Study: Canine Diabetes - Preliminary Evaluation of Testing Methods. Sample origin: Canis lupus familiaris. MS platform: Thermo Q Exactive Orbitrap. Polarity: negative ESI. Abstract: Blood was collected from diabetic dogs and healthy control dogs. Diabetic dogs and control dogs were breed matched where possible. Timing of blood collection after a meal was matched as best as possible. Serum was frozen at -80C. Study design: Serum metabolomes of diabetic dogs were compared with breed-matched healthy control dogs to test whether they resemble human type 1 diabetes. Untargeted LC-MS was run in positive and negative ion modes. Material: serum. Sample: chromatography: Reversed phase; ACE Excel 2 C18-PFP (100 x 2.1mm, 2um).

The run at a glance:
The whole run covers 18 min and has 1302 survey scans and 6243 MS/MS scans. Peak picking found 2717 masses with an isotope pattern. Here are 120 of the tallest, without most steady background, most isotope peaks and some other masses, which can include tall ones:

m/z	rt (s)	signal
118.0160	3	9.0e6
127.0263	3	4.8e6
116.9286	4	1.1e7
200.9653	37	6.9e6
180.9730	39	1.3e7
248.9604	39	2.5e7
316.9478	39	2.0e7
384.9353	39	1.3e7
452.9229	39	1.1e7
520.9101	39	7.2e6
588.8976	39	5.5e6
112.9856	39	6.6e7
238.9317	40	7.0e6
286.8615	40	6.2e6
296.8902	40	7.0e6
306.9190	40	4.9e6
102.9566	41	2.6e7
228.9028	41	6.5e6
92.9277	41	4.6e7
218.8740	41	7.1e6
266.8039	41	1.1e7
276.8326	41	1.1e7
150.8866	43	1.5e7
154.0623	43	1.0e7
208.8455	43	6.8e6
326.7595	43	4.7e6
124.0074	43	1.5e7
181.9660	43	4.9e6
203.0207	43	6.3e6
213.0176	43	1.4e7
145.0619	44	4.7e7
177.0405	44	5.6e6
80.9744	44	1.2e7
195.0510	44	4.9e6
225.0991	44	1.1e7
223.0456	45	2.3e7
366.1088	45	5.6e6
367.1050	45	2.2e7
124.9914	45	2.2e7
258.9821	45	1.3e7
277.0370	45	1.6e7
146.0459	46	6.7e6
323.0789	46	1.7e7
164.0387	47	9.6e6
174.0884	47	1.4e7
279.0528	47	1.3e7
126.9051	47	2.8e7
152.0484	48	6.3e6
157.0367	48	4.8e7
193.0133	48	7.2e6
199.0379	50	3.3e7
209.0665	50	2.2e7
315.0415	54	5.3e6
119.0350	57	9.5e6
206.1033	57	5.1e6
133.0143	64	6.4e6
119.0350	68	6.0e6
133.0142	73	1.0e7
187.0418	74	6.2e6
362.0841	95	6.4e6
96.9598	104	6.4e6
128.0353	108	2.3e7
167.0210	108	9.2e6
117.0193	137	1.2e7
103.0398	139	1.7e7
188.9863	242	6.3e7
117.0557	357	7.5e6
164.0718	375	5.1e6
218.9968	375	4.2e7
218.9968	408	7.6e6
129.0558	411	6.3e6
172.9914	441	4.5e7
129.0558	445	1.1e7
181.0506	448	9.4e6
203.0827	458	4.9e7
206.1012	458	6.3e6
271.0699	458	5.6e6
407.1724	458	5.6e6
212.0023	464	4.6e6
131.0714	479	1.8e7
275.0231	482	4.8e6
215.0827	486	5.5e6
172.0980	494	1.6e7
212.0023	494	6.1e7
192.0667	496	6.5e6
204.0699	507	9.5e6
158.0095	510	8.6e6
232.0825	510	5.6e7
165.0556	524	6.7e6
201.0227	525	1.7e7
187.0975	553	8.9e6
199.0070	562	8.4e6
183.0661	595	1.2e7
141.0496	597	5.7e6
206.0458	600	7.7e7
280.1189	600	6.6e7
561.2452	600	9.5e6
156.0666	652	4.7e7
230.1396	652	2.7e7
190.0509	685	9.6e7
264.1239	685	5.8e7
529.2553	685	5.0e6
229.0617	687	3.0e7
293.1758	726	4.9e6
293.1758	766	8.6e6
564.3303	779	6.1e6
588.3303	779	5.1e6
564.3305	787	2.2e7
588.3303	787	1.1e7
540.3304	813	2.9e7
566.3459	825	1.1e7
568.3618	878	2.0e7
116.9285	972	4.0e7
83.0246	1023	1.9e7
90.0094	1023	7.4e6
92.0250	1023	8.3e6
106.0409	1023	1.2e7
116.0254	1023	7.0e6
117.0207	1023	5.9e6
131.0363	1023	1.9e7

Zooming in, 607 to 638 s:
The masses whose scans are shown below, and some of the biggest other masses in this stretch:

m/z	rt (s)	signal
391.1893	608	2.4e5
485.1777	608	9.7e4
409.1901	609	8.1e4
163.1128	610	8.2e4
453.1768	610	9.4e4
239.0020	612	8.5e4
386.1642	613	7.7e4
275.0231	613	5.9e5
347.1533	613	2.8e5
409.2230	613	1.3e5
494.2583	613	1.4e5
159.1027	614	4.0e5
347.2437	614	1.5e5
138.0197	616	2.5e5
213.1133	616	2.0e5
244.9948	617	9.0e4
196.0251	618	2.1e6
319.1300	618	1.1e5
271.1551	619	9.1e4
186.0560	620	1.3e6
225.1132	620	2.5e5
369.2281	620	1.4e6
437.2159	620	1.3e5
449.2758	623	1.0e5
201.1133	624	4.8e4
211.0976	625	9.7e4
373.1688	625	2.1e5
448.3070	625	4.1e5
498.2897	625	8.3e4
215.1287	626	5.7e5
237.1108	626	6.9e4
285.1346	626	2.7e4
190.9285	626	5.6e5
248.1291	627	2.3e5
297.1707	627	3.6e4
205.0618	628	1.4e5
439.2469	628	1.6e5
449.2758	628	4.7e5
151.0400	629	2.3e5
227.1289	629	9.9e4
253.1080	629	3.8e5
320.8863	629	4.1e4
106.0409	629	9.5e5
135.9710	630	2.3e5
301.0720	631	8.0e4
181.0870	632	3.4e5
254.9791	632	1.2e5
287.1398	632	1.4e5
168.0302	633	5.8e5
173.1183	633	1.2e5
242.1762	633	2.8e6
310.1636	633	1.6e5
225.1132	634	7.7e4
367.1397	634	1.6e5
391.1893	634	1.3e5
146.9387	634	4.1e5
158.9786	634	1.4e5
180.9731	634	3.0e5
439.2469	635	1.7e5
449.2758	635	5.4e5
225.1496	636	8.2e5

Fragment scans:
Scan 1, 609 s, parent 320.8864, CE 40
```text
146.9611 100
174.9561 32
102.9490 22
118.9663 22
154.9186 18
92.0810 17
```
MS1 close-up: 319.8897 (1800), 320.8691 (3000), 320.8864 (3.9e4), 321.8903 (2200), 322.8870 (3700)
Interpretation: Likely inorganic or metal-containing ion. Confidence 0.80.

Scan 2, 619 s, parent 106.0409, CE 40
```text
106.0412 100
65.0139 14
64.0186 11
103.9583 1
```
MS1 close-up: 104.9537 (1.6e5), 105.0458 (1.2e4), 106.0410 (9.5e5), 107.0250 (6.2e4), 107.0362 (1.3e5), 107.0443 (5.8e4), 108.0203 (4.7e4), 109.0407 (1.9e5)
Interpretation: Likely formula C5H5N3 ([M-H]-, ion C5H4N3-). This scan alone may not settle the call. Confidence 0.89.
Peak assignments: 64.0186 = C4H2N- loss of CH2N2; 65.0139 = C3HN2- loss of C2H3N; 106.0412 = precursor

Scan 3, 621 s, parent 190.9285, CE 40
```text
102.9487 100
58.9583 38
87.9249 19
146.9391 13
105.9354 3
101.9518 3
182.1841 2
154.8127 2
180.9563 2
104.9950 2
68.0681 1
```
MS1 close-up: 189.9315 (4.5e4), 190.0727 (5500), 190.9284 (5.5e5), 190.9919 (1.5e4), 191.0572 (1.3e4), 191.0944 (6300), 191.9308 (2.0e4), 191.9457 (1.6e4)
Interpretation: Likely inorganic or metal-containing ion. Confidence 0.80.

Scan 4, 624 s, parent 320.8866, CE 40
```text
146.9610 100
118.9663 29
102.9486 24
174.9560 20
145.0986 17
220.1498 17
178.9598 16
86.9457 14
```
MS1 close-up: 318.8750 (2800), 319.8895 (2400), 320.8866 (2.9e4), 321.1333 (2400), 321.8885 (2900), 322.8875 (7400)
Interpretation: Likely inorganic or metal-containing ion. Confidence 0.80.

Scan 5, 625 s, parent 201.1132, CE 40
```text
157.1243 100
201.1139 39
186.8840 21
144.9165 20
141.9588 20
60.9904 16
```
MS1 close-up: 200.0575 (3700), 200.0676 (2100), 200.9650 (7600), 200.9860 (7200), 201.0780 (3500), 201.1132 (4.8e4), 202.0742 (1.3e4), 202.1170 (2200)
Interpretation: Ion formula probably C10H17O4-. This scan alone may not settle the call. Confidence 0.90.
Peak assignments: 157.1243 = C9H17O2- loss of CO2; 201.1139 = precursor

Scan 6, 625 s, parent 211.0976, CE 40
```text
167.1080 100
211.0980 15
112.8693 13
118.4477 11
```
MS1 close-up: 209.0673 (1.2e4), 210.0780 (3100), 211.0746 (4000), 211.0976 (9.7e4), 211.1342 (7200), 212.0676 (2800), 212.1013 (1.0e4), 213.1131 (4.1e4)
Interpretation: Likely formula C11H16O4 ([M-H]-, ion C11H15O4-). This scan alone may not settle the call. Confidence 0.78.
Peak assignments: 167.1080 = C10H15O2- loss of CO2; 211.0980 = precursor

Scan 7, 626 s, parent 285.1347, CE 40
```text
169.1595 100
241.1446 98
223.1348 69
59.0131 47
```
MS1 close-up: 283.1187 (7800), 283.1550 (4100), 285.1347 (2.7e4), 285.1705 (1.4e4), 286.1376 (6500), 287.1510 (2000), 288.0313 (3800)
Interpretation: Ion formula probably C14H21O6-. Confidence 0.79.
Peak assignments: 59.0131 = C2H3O2-; 169.1595 = C11H21O-; 223.1348 = C13H19O3- loss of CH2O3; 241.1446 = C13H21O4- loss of CO2

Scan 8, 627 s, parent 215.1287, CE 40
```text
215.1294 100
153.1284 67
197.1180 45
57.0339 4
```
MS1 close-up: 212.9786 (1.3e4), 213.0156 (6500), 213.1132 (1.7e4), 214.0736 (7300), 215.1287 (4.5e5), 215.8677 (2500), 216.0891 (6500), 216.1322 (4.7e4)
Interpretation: Tentatively Undecanedioic acid, O=C(O)CCCCCCCCCC(=O)O (C11H20O4, [M-H]-). Confidence 0.60. Class: Fatty Acyls.
Peak assignments: 57.0339 = C3H5O-; 153.1284 = C10H17O- loss of CH2O3; 197.1180 = C11H17O3- loss of H2O; 215.1294 = precursor
Possible structures for C11H20O4 [M-H]- (probability): Undecanedioic acid, O=C(O)CCCCCCCCCC(=O)O 0.60; none of these 0.40

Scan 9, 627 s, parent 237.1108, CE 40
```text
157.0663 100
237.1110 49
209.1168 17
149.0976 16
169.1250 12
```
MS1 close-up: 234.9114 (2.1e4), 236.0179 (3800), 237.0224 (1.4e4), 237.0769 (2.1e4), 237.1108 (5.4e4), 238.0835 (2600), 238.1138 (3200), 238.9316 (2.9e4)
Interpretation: Comes out with scan 8, and the two masses fit one molecule, C11H20O4, as [M-H]- there and [M+Na-2H]- here. That would make the ion C11H18NaO4-.

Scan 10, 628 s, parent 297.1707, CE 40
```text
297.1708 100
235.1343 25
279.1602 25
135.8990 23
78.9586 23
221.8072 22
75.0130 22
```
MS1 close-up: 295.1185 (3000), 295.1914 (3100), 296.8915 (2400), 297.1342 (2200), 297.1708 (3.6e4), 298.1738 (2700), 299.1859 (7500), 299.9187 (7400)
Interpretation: Ion formula probably C16H25O5-.

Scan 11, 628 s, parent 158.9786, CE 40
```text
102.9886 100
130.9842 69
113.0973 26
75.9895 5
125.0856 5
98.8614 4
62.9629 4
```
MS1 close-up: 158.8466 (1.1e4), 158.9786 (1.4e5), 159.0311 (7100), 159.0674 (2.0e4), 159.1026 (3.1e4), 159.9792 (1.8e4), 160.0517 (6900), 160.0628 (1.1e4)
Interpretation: Neutral losses: CO to 130.9842. No formula scored well. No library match.

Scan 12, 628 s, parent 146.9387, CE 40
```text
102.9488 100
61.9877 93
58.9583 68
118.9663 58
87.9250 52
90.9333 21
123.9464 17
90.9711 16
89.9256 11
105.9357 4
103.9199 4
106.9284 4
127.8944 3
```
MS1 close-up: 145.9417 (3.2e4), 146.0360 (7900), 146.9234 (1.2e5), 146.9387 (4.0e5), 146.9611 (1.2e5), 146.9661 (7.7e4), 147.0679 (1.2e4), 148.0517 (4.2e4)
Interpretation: Likely inorganic or metal-containing ion. Confidence 0.80.

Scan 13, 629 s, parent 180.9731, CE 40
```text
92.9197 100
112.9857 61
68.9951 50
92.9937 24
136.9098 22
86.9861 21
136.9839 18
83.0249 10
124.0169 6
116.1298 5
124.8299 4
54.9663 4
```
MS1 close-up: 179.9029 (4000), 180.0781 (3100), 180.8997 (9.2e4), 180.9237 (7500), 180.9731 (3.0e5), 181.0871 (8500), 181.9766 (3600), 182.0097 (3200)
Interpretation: Composition C3HF3NaO4-; not identified further. Confidence 0.94. Class: Carboxylic acids and derivatives. This ion alone may not settle the call.
Peak assignments: 68.9951 = CF3-; 86.9861 = CHFNaO2- loss of C2F2O2; 112.9857 = C2F3O2- loss of CHNaO2; 136.9839 = C2HF3NaO2- loss of CO2

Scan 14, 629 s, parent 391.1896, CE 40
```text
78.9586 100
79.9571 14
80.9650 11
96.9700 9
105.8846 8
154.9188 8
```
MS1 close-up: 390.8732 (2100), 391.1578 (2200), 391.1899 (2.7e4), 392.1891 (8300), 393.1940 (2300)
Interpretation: Ion formula probably C18H32O7P-. Confidence 0.67.
Peak assignments: 78.9586 = O3P-; 96.9700 = H2O4P-

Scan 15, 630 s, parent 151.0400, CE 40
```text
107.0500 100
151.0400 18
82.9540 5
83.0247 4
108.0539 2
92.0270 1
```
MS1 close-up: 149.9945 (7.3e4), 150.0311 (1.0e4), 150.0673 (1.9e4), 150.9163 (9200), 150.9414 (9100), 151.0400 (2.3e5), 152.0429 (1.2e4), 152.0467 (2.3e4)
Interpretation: Likely formula C8H8O3 ([M-H]-, ion C8H7O3-). Confidence 0.98.
Peak assignments: 107.0500 = C7H7O- loss of CO2; 151.0400 = precursor
Possible structures for C8H8O3 [M-H]- (probability): 4-hydroxyphenylacetic acid, O=C(O)Cc1ccc(O)cc1 0.19; Mandelic acid, O=C(O)C(O)c1ccccc1 0.03; none of these 0.78

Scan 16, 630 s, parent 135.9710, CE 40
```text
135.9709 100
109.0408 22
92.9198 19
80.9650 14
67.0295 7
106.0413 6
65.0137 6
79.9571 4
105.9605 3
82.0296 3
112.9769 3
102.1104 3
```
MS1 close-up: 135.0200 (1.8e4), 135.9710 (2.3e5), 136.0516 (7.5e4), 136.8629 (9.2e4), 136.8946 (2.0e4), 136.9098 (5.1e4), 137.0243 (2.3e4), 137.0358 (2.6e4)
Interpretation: Likely formula C2H3NO4S ([M-H]-, ion C2H2NO4S-).

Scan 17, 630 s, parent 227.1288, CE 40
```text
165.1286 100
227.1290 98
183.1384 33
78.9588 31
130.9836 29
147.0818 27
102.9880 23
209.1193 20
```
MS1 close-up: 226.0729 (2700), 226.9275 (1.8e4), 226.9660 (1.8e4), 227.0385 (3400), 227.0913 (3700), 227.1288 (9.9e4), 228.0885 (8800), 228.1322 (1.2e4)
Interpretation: Likely formula C12H20O4 ([M-H]-, ion C12H19O4-). Confidence 0.99. Class: Fatty Acyls.
Peak assignments: 147.0818 = C10H11O-; 165.1286 = C11H17O- loss of CH2O3; 183.1384 = C11H19O2- loss of CO2; 209.1193 = C12H17O3- loss of H2O; 227.1290 = precursor

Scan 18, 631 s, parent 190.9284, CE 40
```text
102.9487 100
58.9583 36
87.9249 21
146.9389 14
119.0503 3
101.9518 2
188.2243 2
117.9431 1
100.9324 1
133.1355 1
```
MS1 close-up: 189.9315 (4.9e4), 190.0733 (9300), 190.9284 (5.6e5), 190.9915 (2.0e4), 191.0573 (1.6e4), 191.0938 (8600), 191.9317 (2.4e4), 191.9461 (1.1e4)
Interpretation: Likely inorganic or metal-containing ion. Confidence 0.80.

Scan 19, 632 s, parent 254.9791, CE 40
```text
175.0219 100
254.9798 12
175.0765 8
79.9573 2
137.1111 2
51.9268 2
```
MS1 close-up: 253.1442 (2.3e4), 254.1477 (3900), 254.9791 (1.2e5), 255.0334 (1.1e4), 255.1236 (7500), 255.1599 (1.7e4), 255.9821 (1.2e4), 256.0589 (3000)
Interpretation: Likely formula C10H8O4S2 ([M-H]-, ion C10H7O4S2-). Confidence 0.82. Class: Naphthalenes.
Peak assignments: 175.0219 = C10H7OS- loss of SO3; 254.9798 = precursor
Possible structures for C10H8O4S2 [M-H]- (probability): 2-hydroxy-8-sulfanylnaphthalene-1-sulfonic acid, O=S(=O)(O)c1c(O)ccc2cccc(S)c12 0.07; O=S(=O)(O)Oc1ccc2ccc(S)cc2c1 (in silico) 0.06; naphthalen-1-ylsulfanyl hydrogen sulfate, O=S(=O)(O)OSc1cccc2ccccc12 0.04; none of these 0.83

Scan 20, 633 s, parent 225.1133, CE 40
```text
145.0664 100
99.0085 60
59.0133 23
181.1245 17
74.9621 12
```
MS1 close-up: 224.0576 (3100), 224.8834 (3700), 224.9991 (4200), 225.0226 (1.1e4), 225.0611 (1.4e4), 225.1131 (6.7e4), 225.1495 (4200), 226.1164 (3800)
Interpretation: Ion formula probably C12H17O4-. Confidence 0.89.
Peak assignments: 59.0133 = C2H3O2-; 99.0085 = C4H3O3-; 145.0664 = C10H9O-; 181.1245 = C11H17O2- loss of CO2

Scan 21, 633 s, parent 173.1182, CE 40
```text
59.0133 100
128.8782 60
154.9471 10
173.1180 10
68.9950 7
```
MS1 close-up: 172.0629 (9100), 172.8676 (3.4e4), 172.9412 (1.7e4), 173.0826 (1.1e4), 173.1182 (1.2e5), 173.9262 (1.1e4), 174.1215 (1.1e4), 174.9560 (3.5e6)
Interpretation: Likely formula C9H18O3 ([M-H]-, ion C9H17O3-). Confidence 0.99.
Peak assignments: 59.0133 = C2H3O2-; 173.1180 = precursor

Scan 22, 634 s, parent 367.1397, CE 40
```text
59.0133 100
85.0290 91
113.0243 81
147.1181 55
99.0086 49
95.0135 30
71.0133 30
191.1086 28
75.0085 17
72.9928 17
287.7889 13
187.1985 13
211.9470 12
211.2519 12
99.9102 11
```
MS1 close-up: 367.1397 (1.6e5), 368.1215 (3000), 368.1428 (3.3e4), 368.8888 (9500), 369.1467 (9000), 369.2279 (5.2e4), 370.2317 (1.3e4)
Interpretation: Likely formula C18H24O8 ([M-H]-, ion C18H23O8-). Confidence 0.96. Class: Organooxygen compounds.
Peak assignments: 59.0133 = C2H3O2-; 71.0133 = C3H3O2-; 72.9928 = C2HO3-; 75.0085 = C2H3O3-; 85.0290 = C4H5O2-; 95.0135 = C5H3O2-; 99.0086 = C4H3O3-; 113.0243 = C5H5O3-; 147.1181 = C11H15-; 191.1086 = C12H15O2-

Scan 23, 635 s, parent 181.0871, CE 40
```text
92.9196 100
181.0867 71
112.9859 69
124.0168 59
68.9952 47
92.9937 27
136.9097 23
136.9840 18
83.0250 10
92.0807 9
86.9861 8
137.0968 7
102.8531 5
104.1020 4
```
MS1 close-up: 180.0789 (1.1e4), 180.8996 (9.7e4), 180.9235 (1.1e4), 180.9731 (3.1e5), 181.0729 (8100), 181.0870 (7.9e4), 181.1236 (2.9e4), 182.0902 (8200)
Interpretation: Likely formula C10H14O3 ([M-H]-, ion C10H13O3-). Much of the strong signal is not assigned to this ion. The spectrum may be mixed.

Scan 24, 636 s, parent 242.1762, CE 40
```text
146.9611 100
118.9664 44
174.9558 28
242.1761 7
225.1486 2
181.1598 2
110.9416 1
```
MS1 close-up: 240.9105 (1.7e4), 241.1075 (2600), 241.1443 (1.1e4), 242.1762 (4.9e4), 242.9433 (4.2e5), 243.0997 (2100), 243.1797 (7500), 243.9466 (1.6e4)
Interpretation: Ion formula probably C13H24NO3-. This spectrum alone may not be enough to confirm it. Much of the strong signal is not assigned to this ion. The spectrum may be mixed.

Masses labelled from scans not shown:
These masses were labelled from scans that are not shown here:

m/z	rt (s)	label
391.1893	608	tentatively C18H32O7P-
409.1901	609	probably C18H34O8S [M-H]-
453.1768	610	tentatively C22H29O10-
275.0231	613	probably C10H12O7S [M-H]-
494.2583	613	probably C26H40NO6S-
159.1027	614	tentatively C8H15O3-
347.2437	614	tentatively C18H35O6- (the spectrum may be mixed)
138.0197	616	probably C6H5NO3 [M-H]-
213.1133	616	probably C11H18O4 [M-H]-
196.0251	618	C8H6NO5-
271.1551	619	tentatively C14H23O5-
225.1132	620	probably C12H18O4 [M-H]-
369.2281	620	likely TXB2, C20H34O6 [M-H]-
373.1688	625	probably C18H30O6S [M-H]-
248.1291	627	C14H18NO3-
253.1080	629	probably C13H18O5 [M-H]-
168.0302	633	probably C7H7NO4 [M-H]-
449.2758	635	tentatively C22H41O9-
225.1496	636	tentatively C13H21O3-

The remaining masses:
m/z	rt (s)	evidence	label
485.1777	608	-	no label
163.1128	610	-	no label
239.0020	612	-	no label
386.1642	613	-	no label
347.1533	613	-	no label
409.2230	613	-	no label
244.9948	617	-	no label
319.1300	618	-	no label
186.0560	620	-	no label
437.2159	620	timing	probably [M-H+HCOONa]- of the molecule that gives 369.2281 (likely TXB2)
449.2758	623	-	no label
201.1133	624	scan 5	tentatively C10H17O4-
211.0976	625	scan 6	probably C11H16O4 [M-H]-
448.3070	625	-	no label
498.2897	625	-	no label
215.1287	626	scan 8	tentatively Undecanedioic acid, C11H20O4 [M-H]-
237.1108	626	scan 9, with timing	probably [M+Na-2H]- of the molecule that gives 215.1287 (tentatively Undecanedioic acid)
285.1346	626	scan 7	tentatively C14H21O6-
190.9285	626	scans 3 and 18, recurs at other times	probably an inorganic or metal-containing ion (perhaps background, or a peak's tail)
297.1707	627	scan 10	tentatively C16H25O5-
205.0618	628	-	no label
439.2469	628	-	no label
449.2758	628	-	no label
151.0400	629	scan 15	probably C8H8O3 [M-H]-
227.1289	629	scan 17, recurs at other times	probably C12H20O4 [M-H]- (perhaps background, or a peak's tail)
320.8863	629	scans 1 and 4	probably an inorganic or metal-containing ion
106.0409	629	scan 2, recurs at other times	probably C5H5N3 [M-H]- (perhaps background, or a peak's tail)
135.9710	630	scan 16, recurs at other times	probably C2H3NO4S [M-H]- (perhaps background, or a peak's tail)
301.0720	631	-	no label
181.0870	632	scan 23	probably C10H14O3 [M-H]- (the spectrum may be mixed)
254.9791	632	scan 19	probably C10H8O4S2 [M-H]-
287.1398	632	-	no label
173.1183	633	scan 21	probably C9H18O3 [M-H]-
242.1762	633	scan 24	tentatively C13H24NO3- (the spectrum may be mixed)
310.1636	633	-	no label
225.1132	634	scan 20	tentatively C12H17O4-
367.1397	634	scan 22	probably C18H24O8 [M-H]-
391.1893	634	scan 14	tentatively C18H32O7P-
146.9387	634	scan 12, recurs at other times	probably an inorganic or metal-containing ion (perhaps background, or a peak's tail)
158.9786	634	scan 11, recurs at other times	no label (perhaps background, or a peak's tail)
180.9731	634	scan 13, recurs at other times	probably C3HF3NaO4- (perhaps background, or a peak's tail)
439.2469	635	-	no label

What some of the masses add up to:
- At 620 s, 2 masses probably come from one molecule, likely TXB2 (C20H34O6): 369.2281 [M-H]- and 437.2159 [M-H+HCOONa]-.
- At 626 s, 2 masses probably come from one molecule, tentatively Undecanedioic acid (C11H20O4): 215.1287 [M-H]- and 237.1108 [M+Na-2H]-.